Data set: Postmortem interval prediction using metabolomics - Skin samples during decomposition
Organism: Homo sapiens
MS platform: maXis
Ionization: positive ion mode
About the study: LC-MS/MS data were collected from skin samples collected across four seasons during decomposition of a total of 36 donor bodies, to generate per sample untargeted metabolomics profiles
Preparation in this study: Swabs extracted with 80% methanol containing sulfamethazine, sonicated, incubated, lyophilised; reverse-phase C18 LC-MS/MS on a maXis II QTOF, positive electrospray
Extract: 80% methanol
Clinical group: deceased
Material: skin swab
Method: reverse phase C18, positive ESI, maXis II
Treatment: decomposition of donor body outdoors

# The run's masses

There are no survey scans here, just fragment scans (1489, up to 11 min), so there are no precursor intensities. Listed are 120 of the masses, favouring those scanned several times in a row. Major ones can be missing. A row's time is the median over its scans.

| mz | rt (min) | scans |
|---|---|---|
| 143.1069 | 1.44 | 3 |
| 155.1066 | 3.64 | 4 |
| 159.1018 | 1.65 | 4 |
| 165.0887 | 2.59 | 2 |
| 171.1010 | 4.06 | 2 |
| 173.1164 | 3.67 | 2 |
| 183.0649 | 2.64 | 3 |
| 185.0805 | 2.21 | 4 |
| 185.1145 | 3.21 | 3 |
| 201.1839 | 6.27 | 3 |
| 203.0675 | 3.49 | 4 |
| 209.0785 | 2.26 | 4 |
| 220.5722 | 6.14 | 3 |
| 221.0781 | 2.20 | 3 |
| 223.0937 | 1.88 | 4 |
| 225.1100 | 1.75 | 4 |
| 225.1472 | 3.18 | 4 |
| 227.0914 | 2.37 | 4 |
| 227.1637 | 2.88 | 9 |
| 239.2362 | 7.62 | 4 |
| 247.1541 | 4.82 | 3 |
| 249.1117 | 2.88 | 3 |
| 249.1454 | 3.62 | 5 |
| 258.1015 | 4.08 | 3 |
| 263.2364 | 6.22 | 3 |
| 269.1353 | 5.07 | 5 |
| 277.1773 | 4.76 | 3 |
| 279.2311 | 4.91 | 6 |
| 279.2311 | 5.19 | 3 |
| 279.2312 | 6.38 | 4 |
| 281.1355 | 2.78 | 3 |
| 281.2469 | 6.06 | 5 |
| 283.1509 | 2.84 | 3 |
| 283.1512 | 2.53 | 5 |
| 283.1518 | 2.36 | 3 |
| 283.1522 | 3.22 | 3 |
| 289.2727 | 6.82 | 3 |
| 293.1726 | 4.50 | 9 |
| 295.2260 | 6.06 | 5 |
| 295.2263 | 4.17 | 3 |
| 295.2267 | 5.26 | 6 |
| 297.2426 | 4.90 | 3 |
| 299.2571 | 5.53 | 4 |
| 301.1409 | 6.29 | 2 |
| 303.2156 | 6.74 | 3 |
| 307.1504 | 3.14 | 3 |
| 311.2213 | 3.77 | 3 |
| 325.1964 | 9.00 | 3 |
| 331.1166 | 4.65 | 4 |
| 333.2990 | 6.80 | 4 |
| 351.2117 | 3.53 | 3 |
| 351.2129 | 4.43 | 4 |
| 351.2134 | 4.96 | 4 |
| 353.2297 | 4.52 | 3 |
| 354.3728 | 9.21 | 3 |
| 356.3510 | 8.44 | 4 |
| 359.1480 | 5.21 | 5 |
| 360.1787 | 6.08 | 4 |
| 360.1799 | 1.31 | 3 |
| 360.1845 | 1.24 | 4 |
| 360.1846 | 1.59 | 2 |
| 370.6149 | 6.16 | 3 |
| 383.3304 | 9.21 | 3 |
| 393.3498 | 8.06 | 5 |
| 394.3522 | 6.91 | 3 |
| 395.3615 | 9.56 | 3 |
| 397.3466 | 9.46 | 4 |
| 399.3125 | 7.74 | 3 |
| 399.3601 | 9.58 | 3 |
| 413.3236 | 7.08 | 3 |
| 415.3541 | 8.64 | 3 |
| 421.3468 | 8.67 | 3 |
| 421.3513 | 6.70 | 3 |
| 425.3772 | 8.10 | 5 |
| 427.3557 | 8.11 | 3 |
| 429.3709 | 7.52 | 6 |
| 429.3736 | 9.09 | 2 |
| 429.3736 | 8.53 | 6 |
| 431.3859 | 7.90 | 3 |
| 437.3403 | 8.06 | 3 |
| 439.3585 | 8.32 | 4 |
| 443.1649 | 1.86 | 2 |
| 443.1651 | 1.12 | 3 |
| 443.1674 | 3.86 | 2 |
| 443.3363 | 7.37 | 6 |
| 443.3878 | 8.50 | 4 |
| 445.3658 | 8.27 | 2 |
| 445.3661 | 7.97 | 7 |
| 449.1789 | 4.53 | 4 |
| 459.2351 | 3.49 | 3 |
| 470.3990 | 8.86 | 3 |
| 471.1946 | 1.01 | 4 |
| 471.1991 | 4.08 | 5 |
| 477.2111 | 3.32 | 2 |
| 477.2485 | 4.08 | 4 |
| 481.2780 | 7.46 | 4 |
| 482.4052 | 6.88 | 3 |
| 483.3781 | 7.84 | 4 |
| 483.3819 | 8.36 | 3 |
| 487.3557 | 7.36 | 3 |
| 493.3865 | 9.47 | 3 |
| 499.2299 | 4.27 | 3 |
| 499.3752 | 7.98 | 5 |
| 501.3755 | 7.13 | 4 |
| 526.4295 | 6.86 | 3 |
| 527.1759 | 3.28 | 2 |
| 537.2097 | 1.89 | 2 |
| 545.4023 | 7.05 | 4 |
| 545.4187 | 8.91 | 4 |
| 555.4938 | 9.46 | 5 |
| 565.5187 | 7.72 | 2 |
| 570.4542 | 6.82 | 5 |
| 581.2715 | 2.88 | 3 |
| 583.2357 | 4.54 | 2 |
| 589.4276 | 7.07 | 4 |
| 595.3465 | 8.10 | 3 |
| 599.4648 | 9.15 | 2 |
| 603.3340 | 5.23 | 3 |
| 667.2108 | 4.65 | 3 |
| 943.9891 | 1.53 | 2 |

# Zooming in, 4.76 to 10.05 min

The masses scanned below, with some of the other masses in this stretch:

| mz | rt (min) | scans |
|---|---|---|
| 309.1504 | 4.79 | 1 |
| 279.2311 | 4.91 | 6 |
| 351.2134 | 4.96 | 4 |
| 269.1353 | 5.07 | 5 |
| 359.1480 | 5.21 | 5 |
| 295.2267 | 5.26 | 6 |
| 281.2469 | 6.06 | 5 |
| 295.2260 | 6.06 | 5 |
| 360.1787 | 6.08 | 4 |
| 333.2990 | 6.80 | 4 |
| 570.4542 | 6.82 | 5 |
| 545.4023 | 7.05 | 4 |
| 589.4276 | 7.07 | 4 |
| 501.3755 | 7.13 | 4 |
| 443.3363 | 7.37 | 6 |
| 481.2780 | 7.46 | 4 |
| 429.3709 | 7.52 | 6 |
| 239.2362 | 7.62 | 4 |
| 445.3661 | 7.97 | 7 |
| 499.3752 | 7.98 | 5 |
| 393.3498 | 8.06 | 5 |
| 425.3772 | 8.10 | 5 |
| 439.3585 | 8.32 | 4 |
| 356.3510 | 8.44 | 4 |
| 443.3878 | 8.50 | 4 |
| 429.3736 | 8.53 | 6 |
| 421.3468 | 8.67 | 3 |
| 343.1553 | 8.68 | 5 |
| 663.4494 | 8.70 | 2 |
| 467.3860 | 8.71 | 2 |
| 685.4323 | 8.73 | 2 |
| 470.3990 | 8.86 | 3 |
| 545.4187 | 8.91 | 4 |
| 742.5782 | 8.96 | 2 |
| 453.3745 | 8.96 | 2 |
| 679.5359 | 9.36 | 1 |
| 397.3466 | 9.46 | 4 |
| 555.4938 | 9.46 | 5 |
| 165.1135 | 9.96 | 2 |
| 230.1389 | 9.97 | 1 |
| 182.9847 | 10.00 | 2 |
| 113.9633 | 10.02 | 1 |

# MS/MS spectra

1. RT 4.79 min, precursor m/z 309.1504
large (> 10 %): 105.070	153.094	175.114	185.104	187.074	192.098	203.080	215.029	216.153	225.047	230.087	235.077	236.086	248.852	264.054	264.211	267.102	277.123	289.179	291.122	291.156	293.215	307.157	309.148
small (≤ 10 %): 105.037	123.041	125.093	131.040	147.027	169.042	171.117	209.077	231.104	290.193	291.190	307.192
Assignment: Neutral losses: CH4O to 277.123, C6H6 to 231.104.

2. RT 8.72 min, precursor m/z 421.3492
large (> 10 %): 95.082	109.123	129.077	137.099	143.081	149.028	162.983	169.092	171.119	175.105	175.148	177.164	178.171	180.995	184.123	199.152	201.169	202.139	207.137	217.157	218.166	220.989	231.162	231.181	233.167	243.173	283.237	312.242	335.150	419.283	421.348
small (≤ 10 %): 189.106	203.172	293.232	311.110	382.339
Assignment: Ion formula probably C30H45O+. A better scan would help confirm this.

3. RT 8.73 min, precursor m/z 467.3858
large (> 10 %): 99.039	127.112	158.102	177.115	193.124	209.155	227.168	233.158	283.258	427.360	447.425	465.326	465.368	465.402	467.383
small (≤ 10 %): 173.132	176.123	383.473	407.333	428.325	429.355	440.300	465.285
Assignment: The ion is C30H52NaO2+. Another ion of the same compound would help confirm this.

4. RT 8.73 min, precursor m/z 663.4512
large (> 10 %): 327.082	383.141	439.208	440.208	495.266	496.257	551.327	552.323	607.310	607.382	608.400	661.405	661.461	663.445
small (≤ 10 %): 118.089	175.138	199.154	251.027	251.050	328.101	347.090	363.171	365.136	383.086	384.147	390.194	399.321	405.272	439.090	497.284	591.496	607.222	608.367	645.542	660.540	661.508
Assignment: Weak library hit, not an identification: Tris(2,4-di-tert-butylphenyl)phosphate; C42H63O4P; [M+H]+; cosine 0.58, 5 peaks.

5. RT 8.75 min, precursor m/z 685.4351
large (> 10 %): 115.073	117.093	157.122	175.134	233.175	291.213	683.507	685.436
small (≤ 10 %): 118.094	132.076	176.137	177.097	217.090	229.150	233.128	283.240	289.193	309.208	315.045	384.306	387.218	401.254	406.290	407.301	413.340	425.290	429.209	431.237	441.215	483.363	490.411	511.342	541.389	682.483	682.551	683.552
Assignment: Ion formula probably C42H63NaO4P+. Another ion of the same compound would help confirm this.

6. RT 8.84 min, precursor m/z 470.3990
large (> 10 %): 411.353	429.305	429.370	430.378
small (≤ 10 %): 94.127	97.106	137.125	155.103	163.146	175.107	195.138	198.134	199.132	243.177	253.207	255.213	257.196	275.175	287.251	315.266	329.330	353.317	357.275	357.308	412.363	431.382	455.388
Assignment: Ion formula probably C31H52NO2+. Another ion of the same compound would help confirm this.
Peaks:
163.146: C12H19+
195.138: C12H19O2+
255.213: C19H27+
315.266: C22H35O+
353.317: C26H41+
357.275: C24H37O2+
429.370: C29H49O2+

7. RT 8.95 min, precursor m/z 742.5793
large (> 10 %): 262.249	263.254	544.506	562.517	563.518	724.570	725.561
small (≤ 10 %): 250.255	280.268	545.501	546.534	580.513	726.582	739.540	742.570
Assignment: Ion formula probably C42H80NO9+. A better scan would help confirm this.

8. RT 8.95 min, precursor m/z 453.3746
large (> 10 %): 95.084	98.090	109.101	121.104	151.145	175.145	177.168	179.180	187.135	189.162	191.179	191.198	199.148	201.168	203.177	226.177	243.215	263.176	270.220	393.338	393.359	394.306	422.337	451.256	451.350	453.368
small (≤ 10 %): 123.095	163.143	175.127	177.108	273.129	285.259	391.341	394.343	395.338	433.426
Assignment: The ion is C31H49O2+. A better scan would help confirm this. Some main peaks are unassigned, so the spectrum may be mixed.

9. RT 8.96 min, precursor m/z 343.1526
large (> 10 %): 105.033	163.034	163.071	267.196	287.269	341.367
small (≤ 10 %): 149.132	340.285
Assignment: Tentatively Di(propylene glycol) dibenzoate, CC(COCC(C)OC(=O)c1ccccc1)OC(=O)c1ccccc1 (C20H22O5, [M+H]+). Some main peaks are unassigned, so the spectrum may be mixed.

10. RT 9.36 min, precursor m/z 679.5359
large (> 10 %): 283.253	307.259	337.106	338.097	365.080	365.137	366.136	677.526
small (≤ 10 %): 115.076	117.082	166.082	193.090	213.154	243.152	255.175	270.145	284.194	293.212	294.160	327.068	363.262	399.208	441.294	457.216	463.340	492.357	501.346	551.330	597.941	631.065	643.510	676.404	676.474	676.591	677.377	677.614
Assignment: Candidate ion formulas, none certain: C36H76N2O7P+ 0.15.

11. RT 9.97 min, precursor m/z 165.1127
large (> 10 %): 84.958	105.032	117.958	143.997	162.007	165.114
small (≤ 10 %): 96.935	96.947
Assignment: Ion formula probably C8H13N4+. A better scan would help confirm this. Some main peaks are unassigned, so the spectrum may be mixed.

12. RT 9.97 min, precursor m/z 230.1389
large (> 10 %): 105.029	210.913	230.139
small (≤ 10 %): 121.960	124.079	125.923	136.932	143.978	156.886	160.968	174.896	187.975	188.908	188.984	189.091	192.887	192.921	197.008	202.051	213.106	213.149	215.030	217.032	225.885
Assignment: Ion formula probably C12H16N5+. Another ion of the same compound would help confirm this.

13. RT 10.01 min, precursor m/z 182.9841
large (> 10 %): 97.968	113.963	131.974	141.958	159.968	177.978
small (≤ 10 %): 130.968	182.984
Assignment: Likely inorganic or metal-containing ion.

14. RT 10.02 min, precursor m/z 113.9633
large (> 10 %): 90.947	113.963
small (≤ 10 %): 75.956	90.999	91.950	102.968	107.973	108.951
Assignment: Probably not a sample metabolite as such: iron adduct ion, FeC2H4NO+. A better scan would help confirm this.

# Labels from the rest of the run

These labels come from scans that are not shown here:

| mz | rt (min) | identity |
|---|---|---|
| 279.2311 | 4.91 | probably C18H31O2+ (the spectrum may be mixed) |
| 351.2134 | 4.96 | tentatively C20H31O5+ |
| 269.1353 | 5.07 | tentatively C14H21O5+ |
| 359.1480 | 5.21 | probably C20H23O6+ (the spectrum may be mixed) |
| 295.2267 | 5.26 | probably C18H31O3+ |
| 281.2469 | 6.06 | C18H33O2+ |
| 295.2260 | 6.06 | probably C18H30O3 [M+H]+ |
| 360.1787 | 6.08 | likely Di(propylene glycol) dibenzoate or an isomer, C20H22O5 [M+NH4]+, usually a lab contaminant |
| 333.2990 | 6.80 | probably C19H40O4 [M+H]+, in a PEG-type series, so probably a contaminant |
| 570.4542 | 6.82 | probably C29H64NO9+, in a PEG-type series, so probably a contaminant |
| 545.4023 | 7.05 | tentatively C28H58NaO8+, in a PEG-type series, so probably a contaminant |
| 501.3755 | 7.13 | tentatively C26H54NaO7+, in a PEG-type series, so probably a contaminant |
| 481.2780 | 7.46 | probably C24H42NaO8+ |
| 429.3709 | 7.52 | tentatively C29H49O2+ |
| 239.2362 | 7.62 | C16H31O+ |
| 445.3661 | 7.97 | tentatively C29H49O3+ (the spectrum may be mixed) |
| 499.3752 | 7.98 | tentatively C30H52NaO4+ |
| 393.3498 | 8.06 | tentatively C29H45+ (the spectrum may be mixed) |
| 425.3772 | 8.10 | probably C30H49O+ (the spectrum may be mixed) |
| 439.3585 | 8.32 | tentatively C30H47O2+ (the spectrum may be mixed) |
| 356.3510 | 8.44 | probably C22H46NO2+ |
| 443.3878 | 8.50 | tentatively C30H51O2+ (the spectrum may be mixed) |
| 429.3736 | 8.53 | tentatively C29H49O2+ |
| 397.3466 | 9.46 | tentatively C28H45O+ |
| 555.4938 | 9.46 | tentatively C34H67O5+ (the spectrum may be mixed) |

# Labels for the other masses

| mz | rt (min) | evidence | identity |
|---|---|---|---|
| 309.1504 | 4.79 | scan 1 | unknown |
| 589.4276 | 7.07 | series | probably an ethoxylated polymer, one of a series 44.026 Da apart in neutral mass |
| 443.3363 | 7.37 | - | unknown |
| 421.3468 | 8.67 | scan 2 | tentatively C30H45O+ |
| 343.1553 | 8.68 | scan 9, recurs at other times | tentatively Di(propylene glycol) dibenzoate, C20H22O5 [M+H]+ (the spectrum may be mixed), usually a lab contaminant (perhaps background, or a peak's tail) |
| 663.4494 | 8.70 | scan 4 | unknown |
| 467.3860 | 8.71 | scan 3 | probably C30H52NaO2+ |
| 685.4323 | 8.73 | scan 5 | tentatively C42H63NaO4P+ |
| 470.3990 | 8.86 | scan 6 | tentatively C31H52NO2+ |
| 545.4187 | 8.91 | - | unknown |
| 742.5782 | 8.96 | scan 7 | tentatively C42H80NO9+ |
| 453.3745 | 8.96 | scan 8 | probably C31H49O2+ (the spectrum may be mixed) |
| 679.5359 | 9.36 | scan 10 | unknown |
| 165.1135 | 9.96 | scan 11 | tentatively C8H13N4+ (the spectrum may be mixed) |
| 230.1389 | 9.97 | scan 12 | tentatively C12H16N5+ |
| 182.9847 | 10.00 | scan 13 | probably an inorganic or metal-containing ion |
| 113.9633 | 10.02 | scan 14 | probably an iron adduct ion |